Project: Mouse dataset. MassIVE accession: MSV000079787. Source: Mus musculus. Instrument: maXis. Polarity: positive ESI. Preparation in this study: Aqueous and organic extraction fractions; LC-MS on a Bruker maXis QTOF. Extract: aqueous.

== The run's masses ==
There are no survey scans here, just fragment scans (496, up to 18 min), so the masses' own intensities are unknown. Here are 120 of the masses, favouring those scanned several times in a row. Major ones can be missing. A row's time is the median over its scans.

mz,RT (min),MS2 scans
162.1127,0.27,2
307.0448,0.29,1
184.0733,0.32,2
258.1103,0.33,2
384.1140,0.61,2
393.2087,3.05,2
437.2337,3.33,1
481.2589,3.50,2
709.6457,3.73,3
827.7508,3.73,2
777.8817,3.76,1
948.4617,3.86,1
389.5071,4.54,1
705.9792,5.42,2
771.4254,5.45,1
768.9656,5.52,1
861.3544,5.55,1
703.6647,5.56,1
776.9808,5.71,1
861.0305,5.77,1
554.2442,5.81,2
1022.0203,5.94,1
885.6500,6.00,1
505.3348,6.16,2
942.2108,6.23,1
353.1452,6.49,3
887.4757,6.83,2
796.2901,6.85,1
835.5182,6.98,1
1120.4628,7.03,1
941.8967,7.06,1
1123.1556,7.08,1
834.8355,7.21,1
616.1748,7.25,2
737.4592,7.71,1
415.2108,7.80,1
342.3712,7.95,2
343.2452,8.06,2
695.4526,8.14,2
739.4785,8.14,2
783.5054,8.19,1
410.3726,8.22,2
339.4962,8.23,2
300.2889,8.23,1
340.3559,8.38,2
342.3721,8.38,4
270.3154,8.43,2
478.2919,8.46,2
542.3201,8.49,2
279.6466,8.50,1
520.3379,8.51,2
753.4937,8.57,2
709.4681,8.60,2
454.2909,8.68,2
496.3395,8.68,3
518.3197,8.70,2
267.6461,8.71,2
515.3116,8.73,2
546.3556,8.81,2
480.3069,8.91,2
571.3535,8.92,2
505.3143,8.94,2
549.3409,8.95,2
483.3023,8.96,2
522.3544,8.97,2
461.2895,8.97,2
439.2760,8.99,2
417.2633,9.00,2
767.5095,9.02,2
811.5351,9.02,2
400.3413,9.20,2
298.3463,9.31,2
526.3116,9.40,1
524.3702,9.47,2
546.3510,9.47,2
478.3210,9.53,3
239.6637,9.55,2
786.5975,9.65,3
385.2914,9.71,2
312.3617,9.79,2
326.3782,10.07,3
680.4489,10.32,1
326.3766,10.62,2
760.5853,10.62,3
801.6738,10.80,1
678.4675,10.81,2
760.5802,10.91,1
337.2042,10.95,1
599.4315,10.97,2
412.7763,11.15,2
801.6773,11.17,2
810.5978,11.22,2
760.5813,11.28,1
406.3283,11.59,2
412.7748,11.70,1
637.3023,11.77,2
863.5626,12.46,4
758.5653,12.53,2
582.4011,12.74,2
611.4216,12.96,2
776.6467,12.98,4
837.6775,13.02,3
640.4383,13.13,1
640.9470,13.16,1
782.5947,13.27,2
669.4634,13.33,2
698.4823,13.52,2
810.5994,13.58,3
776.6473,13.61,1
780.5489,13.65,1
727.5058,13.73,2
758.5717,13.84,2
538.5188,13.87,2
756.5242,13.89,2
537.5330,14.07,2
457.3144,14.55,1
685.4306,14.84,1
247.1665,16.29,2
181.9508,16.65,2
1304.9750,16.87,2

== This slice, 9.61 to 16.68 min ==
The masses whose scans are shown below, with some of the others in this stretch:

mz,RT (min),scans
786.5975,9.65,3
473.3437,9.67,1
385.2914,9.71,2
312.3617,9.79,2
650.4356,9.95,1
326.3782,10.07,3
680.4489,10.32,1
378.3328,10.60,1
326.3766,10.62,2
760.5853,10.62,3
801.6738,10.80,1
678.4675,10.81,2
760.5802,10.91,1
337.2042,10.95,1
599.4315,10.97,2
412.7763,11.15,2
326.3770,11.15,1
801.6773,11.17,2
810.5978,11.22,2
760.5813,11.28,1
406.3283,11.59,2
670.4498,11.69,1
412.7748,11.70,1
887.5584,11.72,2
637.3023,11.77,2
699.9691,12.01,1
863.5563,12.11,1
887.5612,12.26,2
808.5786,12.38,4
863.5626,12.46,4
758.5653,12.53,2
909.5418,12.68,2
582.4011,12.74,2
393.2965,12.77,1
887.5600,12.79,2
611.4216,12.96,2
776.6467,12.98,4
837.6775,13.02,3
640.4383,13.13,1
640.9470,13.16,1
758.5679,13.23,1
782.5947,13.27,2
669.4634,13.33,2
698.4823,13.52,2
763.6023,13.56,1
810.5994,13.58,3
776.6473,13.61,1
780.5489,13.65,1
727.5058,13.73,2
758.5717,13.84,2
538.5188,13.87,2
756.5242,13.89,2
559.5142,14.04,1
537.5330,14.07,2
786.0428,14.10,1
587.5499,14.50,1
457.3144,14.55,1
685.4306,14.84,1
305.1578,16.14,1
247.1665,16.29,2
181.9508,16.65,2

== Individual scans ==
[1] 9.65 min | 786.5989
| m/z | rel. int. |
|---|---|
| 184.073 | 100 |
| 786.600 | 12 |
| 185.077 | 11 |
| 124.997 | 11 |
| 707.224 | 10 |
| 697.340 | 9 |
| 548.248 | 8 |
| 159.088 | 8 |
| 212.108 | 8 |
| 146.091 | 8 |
Assigned product ions: 212.108 C14H14NO+, 184.073 C5H15NO4P+. Fragments are those of a phosphatidylcholine. Mass fits PC 36:2, C44H84NO8P, as [M+H]+.

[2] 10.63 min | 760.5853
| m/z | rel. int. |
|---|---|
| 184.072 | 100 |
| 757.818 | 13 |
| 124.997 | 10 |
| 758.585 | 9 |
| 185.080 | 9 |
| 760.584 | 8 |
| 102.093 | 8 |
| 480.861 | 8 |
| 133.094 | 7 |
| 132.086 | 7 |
Assigned product ions: 185.080 C9H13O4+, 184.072 C5H15NO4P+. phosphatidylcholine; PC 34:1; C42H82NO8P; [M+H]+.

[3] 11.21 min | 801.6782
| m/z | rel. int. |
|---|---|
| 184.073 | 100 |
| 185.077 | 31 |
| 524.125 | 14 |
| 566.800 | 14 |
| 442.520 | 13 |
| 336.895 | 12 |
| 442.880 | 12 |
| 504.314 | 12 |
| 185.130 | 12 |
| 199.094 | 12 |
SM 41:1;O2, C46H93N2O6P, [M+H]+; sphingomyelin by its class-specific fragments.

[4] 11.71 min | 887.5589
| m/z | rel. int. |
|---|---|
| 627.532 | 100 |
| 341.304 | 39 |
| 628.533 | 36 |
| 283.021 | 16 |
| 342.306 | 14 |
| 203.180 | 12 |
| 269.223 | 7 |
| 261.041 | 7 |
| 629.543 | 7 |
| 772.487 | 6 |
Assigned product ions: 627.532 C41H71O4+, 341.304 C21H41O3+, 203.180 C15H23+. Ion C47H84O13P+, likely [M+H]+ of C47H83O13P; structure open.

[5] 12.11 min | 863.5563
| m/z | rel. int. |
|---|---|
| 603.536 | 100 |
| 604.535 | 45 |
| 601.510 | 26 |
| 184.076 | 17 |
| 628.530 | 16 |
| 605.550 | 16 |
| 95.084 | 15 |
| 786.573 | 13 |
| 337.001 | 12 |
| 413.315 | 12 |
Tentatively the lipid PI 36:2 (C45H83O13P, [M+H]+). A better scan would help confirm this.

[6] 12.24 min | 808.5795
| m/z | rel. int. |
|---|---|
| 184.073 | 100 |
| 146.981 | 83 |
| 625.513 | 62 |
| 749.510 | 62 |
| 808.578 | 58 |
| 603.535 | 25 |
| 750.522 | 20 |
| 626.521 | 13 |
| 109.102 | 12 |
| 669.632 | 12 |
Assigned product ions: 749.510 C43H74O8P+, 603.535 C39H71O4+, 184.073 C5H15NO4P+. Tentatively the lipid PC 38:5 (C46H82NO8P, [M+H]+).

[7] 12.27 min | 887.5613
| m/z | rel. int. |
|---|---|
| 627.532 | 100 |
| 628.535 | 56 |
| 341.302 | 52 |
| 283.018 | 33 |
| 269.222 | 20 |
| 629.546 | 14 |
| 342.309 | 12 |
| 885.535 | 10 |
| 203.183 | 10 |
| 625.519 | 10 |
Ion C47H84O13P+, likely [M+H]+ of C47H83O13P; structure open.

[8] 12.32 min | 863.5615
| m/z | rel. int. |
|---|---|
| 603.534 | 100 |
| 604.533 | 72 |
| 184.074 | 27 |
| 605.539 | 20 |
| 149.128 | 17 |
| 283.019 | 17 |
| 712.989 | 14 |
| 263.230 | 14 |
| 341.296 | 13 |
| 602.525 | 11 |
Ion C45H84O13P+, likely [M+H]+ of C45H83O13P; structure open.

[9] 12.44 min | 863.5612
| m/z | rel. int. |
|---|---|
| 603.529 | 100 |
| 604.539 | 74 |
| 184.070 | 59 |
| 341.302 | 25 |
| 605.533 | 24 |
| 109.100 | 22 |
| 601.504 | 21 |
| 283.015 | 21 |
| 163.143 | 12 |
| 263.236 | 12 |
By mass alone: 163.143 C7H19N2O2+.

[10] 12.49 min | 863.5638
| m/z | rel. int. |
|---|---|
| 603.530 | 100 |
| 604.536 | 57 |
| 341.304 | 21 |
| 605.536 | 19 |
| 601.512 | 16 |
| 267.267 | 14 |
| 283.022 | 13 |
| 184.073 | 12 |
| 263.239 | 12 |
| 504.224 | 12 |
Ion C45H84O13P+, likely [M+H]+ of C45H83O13P; structure open.

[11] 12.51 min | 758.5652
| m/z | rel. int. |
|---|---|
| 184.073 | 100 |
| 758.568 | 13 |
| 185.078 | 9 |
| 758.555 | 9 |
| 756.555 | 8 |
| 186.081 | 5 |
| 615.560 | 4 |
Probably PC 34:2, C42H80NO8P, as [M+H]+.

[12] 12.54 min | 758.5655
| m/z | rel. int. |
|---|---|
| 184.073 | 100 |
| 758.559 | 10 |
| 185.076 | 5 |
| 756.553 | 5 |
PC 34:2, C42H80NO8P, [M+H]+; phosphatidylcholine by its class-specific fragments.

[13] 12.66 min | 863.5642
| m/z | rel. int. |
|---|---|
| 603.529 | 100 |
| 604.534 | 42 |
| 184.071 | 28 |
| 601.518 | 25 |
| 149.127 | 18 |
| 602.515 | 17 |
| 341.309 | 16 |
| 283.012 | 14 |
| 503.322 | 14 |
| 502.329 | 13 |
Ion C45H84O13P+, likely [M+H]+ of C45H83O13P; structure open.

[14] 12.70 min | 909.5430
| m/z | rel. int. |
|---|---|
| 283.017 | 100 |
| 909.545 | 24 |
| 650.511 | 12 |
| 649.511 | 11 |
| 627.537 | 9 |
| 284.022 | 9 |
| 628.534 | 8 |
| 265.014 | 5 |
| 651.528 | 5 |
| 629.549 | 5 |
Peaks explained: 627.537 C41H71O4+, 283.017 C6H13NaO9P+. Ion C47H83NaO13P+, likely [M+Na]+ of C47H83O13P; structure open.

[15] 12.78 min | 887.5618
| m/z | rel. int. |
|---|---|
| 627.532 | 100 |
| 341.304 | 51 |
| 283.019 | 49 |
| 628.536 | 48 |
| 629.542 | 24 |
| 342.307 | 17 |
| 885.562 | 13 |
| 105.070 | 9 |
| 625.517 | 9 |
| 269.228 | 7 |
Assigned ions: 627.532 C41H71O4+, 341.304 C21H41O3+. Ion C47H84O13P+, likely [M+H]+ of C47H83O13P; structure open.

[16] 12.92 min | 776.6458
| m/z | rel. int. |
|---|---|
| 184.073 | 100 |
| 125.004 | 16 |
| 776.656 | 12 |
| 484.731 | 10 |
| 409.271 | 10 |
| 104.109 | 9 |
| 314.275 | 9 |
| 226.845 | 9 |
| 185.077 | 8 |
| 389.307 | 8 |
Tentatively the lipid PC O-36:0 (C44H90NO7P, [M+H]+). A better scan would help confirm this.

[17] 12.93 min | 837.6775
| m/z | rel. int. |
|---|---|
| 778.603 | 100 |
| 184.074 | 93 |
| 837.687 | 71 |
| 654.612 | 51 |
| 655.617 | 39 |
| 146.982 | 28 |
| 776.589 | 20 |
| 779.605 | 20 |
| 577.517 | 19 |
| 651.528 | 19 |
Neutral losses: C3H9N to 778.603. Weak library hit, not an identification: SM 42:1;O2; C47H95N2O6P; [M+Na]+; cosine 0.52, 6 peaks.

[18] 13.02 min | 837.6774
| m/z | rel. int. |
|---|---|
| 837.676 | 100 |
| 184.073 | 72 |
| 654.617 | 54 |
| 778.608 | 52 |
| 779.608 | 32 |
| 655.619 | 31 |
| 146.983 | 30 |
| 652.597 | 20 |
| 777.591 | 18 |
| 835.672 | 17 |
Tentative composition C47H95N2NaO6P+.

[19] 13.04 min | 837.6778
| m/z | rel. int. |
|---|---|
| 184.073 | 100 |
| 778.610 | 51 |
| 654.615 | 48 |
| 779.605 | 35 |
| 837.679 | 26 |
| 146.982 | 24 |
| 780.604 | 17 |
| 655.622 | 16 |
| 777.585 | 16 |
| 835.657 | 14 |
Tentative composition C47H95N2NaO6P+.

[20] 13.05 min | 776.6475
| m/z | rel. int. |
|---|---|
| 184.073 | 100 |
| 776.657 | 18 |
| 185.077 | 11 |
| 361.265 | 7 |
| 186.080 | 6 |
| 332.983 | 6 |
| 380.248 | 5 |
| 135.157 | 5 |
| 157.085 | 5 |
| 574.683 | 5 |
Lipid: PC O-36:0 (C44H90NO7P, [M+H]+).

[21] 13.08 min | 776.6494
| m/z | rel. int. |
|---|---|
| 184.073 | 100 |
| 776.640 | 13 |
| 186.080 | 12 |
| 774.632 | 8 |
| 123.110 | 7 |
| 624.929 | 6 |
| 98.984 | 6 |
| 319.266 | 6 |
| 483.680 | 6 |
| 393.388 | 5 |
Probably PC O-36:0, C44H90NO7P, as [M+H]+.

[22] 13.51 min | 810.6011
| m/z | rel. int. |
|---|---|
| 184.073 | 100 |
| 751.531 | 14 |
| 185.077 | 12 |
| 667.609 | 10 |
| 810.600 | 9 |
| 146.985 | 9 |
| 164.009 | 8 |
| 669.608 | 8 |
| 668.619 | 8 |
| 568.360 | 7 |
Neutral losses: C3H9N to 751.531. Fragments: 751.531 C43H76O8P+, 184.073 C5H15NO4P+. Probably PC 38:4, C46H84NO8P, as [M+H]+.

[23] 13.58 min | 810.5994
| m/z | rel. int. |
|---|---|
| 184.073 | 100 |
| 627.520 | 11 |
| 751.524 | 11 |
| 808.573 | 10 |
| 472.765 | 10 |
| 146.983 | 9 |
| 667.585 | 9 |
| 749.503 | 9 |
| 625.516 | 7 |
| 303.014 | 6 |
Neutral losses: C3H9N to 751.524. Probably PC 38:4, C46H84NO8P, as [M+H]+.

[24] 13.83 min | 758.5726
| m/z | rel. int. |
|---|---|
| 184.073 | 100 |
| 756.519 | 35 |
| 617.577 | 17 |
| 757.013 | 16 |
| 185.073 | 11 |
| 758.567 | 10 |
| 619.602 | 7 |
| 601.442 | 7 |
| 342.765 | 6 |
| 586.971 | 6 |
Ion C42H81NO8P+, likely [M+H]+ of C42H80NO8P; structure open. Class: Glycerophospholipids. A better scan would help confirm this.

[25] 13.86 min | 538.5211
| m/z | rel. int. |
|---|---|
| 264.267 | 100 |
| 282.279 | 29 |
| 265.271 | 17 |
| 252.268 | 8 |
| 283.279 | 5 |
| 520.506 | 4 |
The fragments point to ceramide: Cer 18:1;O2/16:0, C34H67NO3, [M+H]+.

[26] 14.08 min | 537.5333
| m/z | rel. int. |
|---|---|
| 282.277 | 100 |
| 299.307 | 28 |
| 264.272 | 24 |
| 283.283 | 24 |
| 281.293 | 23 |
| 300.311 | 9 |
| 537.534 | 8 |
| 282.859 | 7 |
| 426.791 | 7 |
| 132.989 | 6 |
Ion C34H69N2O2+, likely [M+H]+ of C34H68N2O2; structure open.
Chance of each structure for C34H68N2O2 [M+H]+:
N-[2-(hexadecanoylamino)ethyl]hexadecanamide, CCCCCCCCCCCCCCCC(=O)NCCNC(=O)CCCCCCCCCCCCCCC 31%
2-hexyl-N-[2-(2-hexyldecanoylamino)ethyl]decanamide, CCCCCCCCC(CCCCCC)C(=O)NCCNC(=O)C(CCCCCC)CCCCCCCC 6%
none of these 63%

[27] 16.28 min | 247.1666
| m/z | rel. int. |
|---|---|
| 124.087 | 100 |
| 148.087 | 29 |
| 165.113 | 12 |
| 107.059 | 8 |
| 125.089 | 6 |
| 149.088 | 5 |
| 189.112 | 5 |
Tentative composition C12H19N6+.

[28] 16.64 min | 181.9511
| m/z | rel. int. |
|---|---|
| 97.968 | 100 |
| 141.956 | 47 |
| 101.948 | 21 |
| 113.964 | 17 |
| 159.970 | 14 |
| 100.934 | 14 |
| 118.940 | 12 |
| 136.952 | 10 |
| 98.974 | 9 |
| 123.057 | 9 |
Likely inorganic or metal-containing ion.

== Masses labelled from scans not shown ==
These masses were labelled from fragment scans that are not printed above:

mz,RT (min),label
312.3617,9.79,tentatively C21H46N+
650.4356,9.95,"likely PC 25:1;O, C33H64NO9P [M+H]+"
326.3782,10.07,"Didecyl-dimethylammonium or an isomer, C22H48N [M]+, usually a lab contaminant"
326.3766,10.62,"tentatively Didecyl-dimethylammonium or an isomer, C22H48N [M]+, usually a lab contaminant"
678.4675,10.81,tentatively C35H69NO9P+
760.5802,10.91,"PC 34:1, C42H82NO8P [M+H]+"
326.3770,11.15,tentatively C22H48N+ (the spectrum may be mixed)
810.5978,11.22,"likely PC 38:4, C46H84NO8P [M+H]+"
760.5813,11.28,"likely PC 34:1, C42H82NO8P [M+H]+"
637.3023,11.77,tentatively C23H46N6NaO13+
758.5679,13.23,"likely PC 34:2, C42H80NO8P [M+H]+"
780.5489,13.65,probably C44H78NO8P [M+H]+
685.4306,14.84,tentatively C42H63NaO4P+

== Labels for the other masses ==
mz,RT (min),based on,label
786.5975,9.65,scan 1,"PC 36:2, C44H84NO8P [M+H]+"
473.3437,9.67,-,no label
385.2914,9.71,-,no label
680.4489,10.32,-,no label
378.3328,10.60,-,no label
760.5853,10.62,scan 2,"PC 34:1, C42H82NO8P [M+H]+"
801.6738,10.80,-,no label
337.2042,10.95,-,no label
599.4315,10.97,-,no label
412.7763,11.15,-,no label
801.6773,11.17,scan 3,"SM 41:1;O2, C46H93N2O6P [M+H]+"
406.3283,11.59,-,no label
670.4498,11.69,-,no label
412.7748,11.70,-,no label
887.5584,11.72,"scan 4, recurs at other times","probably C47H83O13P [M+H]+ (perhaps background, or a peak's tail)"
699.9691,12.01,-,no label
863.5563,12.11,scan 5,"tentatively PI 36:2, C45H83O13P [M+H]+"
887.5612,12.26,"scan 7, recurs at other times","probably C47H83O13P [M+H]+ (perhaps background, or a peak's tail)"
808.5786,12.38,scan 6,"tentatively PC 38:5, C46H82NO8P [M+H]+"
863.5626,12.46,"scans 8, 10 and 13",probably C45H83O13P [M+H]+
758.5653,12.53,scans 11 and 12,"likely PC 34:2, C42H80NO8P [M+H]+"
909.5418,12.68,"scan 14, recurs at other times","probably C47H83O13P [M+Na]+ (perhaps background, or a peak's tail)"
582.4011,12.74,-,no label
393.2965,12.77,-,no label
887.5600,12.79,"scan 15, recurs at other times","probably C47H83O13P [M+H]+ (perhaps background, or a peak's tail)"
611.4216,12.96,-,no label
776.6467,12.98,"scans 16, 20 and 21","PC O-36:0, C44H90NO7P [M+H]+"
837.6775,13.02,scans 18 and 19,tentatively C47H95N2NaO6P+
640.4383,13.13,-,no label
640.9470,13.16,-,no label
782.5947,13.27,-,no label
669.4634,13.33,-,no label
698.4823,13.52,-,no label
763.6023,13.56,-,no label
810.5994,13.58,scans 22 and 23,"likely PC 38:4, C46H84NO8P [M+H]+"
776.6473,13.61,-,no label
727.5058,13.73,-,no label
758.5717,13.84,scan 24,probably C42H80NO8P [M+H]+
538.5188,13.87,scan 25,"Cer 18:1;O2/16:0, C34H67NO3 [M+H]+"
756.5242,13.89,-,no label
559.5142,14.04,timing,probably [M+Na]+ of the molecule that gives 537.5330 (C34H68N2O2)
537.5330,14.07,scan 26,probably C34H68N2O2 [M+H]+
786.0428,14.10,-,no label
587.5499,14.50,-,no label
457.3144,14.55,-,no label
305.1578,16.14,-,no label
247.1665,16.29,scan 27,tentatively C12H19N6+
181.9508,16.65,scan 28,probably an inorganic or metal-containing ion

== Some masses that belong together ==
- At 14.07 min, 2 masses probably come from one molecule, C34H68N2O2: 537.5330 [M+H]+ and 559.5142 [M+Na]+.